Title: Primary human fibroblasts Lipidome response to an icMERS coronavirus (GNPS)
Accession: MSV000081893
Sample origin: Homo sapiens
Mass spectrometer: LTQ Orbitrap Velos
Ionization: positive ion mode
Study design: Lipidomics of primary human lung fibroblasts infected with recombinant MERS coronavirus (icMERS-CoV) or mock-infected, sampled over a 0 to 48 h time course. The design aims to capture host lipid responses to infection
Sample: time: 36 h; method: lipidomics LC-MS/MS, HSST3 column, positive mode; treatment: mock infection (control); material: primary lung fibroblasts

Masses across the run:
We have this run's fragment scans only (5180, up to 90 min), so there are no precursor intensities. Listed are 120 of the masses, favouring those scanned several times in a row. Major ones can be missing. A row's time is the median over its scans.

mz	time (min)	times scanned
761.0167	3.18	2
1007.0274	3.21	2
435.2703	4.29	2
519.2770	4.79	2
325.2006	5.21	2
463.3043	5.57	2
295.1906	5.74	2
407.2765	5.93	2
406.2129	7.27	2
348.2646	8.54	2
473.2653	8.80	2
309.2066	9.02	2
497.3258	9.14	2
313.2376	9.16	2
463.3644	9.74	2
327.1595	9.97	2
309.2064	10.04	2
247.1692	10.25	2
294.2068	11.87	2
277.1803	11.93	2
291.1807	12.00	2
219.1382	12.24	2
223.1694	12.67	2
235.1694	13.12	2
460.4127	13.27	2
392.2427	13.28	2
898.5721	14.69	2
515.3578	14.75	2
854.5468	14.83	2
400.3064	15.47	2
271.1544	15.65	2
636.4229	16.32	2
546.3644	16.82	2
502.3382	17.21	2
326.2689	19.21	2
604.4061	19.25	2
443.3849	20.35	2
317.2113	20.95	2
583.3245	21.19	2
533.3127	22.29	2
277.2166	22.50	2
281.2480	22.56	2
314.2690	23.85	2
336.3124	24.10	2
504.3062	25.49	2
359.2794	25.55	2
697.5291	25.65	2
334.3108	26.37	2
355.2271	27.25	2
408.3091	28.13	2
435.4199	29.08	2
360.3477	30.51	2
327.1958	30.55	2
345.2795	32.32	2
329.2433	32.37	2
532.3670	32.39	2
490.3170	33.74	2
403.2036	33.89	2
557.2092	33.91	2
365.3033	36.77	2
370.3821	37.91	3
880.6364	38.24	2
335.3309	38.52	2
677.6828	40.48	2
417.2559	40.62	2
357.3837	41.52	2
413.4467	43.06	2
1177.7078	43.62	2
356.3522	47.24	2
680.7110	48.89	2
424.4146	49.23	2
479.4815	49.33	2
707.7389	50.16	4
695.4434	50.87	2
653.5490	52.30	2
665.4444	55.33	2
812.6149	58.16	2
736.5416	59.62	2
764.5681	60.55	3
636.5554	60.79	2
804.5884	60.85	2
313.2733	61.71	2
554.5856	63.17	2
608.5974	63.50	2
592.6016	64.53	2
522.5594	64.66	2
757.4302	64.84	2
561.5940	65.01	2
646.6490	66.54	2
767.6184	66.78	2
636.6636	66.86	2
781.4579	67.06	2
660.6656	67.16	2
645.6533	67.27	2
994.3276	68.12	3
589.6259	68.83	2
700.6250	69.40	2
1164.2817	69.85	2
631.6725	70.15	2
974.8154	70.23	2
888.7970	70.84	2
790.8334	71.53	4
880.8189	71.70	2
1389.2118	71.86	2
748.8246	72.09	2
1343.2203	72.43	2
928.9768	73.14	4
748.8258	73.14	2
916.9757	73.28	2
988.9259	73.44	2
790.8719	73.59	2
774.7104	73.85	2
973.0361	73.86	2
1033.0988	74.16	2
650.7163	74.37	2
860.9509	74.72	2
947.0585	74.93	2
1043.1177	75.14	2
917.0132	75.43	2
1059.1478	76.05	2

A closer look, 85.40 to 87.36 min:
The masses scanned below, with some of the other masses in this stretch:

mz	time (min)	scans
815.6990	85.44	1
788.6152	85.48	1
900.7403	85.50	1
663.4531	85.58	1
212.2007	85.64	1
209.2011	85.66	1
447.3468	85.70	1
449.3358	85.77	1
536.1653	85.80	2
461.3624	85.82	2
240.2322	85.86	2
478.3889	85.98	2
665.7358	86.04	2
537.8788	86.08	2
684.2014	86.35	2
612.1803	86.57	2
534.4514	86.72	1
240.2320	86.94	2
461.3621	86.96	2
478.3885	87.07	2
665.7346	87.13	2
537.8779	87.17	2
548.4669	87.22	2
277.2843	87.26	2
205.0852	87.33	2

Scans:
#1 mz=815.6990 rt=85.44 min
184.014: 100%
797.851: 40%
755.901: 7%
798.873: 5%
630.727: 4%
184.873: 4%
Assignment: Tentatively the lipid SM 42:1;O2 (C47H96N2O6P, [M]+).
Fragment ions:
- 184.014 C7H7NO3P+

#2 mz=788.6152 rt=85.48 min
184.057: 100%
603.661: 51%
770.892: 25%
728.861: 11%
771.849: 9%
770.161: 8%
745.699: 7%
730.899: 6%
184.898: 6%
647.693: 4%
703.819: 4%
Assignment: Ion formula probably C44H87NO8P+.

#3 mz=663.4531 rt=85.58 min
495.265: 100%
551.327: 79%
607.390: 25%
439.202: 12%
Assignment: [M+H]+ of C42H63O4P; probably Tris(2,4-di-tert-butylphenyl)phosphate, CC(C)(C)c1ccc(OP(=O)(Oc2ccc(C(C)(C)C)cc2C(C)(C)C)Oc2ccc(C(C)(C)C)cc2C(C)(C)C)c(C(C)(C)C)c1 or a near isomer. Likely class: Organic phosphoric acids and derivatives.
Fragment ions:
- 607.390 C38H56O4P+ (C4H8 lost)
- 551.327 C34H48O4P+
- 495.265 C30H40O4P+
- 439.202 C26H32O4P+
Possible structures for C42H63O4P [M+H]+ (probability):
- Tris(2,4-di-tert-butylphenyl)phosphate, CC(C)(C)c1ccc(OP(=O)(Oc2ccc(C(C)(C)C)cc2C(C)(C)C)Oc2ccc(C(C)(C)C)cc2C(C)(C)C)c(C(C)(C)C)c1 (0.49)
- tris(3,5-ditert-butylphenyl) phosphate, CC(C)(C)c1cc(OP(=O)(Oc2cc(C(C)(C)C)cc(C(C)(C)C)c2)Oc2cc(C(C)(C)C)cc(C(C)(C)C)c2)cc(C(C)(C)C)c1 (0.04)
- something else (0.47)

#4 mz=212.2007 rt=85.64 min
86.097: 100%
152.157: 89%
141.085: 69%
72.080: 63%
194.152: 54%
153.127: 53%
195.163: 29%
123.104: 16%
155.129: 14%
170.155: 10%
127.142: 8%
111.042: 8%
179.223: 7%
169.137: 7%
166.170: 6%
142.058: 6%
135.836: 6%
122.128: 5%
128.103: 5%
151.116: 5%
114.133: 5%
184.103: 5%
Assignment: Ion C13H26NO+, likely [M+H]+ of C13H25NO; structure open.

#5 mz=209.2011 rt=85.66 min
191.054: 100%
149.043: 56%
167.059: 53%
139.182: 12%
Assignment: Composition C13H25N2+; not identified further. A better scan would help confirm this. Much of the strong signal is not assigned to this ion.

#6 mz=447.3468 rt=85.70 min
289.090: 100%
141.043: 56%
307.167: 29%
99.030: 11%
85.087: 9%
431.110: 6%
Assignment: Ion formula probably C28H47O4+. Much of the strong signal is not assigned to this ion.

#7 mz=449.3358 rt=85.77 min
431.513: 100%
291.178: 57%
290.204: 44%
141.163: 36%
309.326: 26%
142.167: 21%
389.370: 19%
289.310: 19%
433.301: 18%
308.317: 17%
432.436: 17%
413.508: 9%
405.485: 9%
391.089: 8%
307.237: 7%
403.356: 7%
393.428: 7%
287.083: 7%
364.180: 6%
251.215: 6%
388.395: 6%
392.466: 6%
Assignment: Losses from the precursor: C2H8NO4P to 308.317. Low-mass fragments fit 141.163 C10H21+. No confident formula. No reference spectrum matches.

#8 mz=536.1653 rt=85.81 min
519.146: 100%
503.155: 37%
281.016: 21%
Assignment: Reads as siloxane background ion. A better scan would help confirm this.

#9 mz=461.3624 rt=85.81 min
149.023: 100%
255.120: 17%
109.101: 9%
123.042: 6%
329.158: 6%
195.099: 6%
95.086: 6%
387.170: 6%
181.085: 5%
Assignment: Ion C29H49O4+, likely [M+H]+ of C29H48O4; structure open. Likely class: Benzene and substituted derivatives. A better scan would help confirm this.
Fragment ions:
- 181.085 C10H13O3+
- 149.023 C8H5O3+
- 109.101 C8H13+
- 95.086 C7H11+
Possible structures for C29H48O4 [M+H]+ (probability):
- 1-O-decyl 2-O-undecyl benzene-1,2-dicarboxylate, CCCCCCCCCCCOC(=O)c1ccccc1C(=O)OCCCCCCCCCC (0.19)
- 2-henicosoxycarbonylbenzoic acid, CCCCCCCCCCCCCCCCCCCCCOC(=O)c1ccccc1C(=O)O (0.09)
- something else (0.72)

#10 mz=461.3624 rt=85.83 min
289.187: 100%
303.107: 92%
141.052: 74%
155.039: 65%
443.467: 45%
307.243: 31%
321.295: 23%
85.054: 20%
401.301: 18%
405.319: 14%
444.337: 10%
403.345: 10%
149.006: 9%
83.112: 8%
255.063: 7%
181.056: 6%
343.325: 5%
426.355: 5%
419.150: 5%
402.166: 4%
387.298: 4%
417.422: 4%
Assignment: Ion formula probably C29H49O4+. A better scan would help confirm this. Much of the strong signal is not assigned to this ion.

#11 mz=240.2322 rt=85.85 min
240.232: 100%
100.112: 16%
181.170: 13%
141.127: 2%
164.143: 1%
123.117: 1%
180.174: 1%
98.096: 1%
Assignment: Ion formula probably C15H30NO+.
Fragment ions:
- 240.232 C15H30NO+ precursor
- 180.174 C12H22N+ (C3H8O lost)
- 141.127 C9H17O+ (C6H13N lost)
- 123.117 C9H15+
- 100.112 C6H14N+
- 98.096 C6H12N+

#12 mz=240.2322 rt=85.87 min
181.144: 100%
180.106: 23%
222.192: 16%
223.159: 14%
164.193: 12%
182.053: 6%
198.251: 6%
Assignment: Ion formula probably C15H30NO+. Much of the strong signal is not assigned to this ion.

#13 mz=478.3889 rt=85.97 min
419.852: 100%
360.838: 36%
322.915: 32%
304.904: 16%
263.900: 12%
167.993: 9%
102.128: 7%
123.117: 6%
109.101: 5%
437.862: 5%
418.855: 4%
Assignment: Ion formula probably C29H52NO4+. This ion alone may not settle the call. Much of the strong signal is not assigned to this ion.

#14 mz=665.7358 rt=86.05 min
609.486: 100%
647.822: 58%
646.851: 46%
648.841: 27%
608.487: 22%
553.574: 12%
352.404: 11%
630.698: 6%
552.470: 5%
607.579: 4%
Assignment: Reads as inorganic or metal-containing ion. A better scan would help confirm this.

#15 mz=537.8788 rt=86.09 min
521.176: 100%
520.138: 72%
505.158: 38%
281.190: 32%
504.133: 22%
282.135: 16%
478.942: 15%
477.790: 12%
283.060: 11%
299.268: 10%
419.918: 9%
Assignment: Reads as inorganic or metal-containing ion. A better scan would help confirm this.

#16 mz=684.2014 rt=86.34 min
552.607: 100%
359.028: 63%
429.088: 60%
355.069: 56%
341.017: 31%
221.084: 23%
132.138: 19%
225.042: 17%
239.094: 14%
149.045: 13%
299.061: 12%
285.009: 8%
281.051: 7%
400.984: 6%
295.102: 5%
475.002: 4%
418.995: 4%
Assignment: Reads as siloxane background ion.

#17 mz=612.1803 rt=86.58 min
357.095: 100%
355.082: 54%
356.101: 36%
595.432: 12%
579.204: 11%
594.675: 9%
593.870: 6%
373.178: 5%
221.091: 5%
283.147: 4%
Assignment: Reads as siloxane background ion. A better scan would help confirm this.

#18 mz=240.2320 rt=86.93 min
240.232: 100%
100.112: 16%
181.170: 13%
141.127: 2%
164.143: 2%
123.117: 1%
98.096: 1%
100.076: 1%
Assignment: Ion formula probably C15H30NO+.
Fragment ions:
- 240.232 C15H30NO+ precursor
- 141.127 C9H17O+ (C6H13N lost)
- 123.117 C9H15+
- 100.112 C6H14N+
- 100.076 C5H10NO+
- 98.096 C6H12N+

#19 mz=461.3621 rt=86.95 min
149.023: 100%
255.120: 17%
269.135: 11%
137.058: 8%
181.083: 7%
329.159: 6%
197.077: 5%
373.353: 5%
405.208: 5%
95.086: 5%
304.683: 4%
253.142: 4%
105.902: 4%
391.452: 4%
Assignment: Ion C29H49O4+, likely [M+H]+ of C29H48O4; structure open. Likely class: Benzene and substituted derivatives. A better scan would help confirm this.
Fragment ions:
- 253.142 C14H21O4+
- 149.023 C8H5O3+
- 95.086 C7H11+
Possible structures for C29H48O4 [M+H]+ (probability):
- 1-O-decyl 2-O-undecyl benzene-1,2-dicarboxylate, CCCCCCCCCCCOC(=O)c1ccccc1C(=O)OCCCCCCCCCC (0.22)
- CCCCCCCCCCCCCCOC(=O)c1ccccc1C(=O)OC(C(C)C)C(C)C (0.04)
- 2-O-heptan-2-yl 1-O-tetradecyl benzene-1,2-dicarboxylate, CCCCCCCCCCCCCCOC(=O)c1ccccc1C(=O)OC(C)CCCCC (0.03)
- 1-O-decyl 2-O-(9-methyldecyl) benzene-1,2-dicarboxylate, CCCCCCCCCCOC(=O)c1ccccc1C(=O)OCCCCCCCCC(C)C (0.03)
- something else (0.68)

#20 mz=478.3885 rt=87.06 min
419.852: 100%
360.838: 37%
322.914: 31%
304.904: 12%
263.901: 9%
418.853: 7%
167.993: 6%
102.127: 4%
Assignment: Ion formula probably C29H52NO4+. A better scan would help confirm this. Much of the strong signal is not assigned to this ion.

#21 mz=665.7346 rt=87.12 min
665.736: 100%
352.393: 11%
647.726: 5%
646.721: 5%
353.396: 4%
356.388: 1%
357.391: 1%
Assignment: Reads as inorganic or metal-containing ion. A better scan would help confirm this.

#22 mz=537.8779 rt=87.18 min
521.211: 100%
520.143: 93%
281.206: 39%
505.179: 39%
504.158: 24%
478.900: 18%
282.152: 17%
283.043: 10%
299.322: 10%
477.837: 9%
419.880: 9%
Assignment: Reads as inorganic or metal-containing ion. A better scan would help confirm this.

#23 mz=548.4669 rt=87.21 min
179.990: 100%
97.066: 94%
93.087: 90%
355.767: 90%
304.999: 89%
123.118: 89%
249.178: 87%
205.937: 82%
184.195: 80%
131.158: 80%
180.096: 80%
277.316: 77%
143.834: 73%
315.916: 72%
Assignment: Ion formula probably C34H62NO4+. A better scan would help confirm this.

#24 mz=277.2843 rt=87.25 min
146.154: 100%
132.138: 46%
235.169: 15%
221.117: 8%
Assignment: Low-mass fragments fit 146.154 C8H20NO+, 132.138 C7H18NO+. No confident formula. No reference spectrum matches.

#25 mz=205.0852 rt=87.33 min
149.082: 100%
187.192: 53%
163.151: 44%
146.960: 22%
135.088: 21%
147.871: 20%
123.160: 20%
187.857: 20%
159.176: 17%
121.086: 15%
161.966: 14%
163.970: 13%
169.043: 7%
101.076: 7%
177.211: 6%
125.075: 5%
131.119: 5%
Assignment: Ion formula probably C12H13O3+. A better scan would help confirm this. Much of the strong signal is not assigned to this ion.

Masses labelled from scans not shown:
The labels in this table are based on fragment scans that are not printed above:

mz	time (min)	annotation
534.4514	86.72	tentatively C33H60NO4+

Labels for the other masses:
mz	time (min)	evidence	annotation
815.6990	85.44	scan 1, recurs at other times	tentatively SM 42:1;O2, C47H96N2O6P [M]+ (perhaps background, or a peak's tail)
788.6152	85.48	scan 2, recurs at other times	tentatively C44H87NO8P+ (perhaps background, or a peak's tail)
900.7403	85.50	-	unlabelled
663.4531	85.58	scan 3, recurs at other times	likely Tris(2,4-di-tert-butylphenyl)phosphate or an isomer, C42H63O4P [M+H]+, usually a lab contaminant (perhaps background, or a peak's tail)
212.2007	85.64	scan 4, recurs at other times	probably C13H25NO [M+H]+ (perhaps background, or a peak's tail)
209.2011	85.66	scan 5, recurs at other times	probably C13H25N2+ (the spectrum may be mixed) (perhaps background, or a peak's tail)
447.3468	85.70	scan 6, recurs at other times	tentatively C28H47O4+ (the spectrum may be mixed) (perhaps background, or a peak's tail)
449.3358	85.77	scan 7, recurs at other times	unlabelled (perhaps background, or a peak's tail)
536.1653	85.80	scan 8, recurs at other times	probably a siloxane background ion (perhaps background, or a peak's tail)
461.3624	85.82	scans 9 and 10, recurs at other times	probably C29H48O4 [M+H]+ (perhaps background, or a peak's tail)
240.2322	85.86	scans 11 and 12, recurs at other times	tentatively C15H30NO+ (perhaps background, or a peak's tail)
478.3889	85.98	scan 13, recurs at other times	tentatively C29H52NO4+ (the spectrum may be mixed) (perhaps background, or a peak's tail)
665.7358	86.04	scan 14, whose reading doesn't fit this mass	unlabelled
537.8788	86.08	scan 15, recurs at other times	probably an inorganic or metal-containing ion (perhaps background, or a peak's tail)
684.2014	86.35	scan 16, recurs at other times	probably a siloxane background ion (perhaps background, or a peak's tail)
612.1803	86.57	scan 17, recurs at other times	probably a siloxane background ion (perhaps background, or a peak's tail)
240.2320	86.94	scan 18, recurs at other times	tentatively C15H30NO+ (perhaps background, or a peak's tail)
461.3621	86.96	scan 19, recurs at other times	probably C29H48O4 [M+H]+ (perhaps background, or a peak's tail)
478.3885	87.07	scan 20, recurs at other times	tentatively C29H52NO4+ (the spectrum may be mixed) (perhaps background, or a peak's tail)
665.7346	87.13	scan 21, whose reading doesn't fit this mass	unlabelled
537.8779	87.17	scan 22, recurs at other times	probably an inorganic or metal-containing ion (perhaps background, or a peak's tail)
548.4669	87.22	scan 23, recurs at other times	tentatively C34H62NO4+ (perhaps background, or a peak's tail)
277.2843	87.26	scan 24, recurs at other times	unlabelled (perhaps background, or a peak's tail)
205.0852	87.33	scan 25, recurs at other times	tentatively C12H13O3+ (the spectrum may be mixed) (perhaps background, or a peak's tail)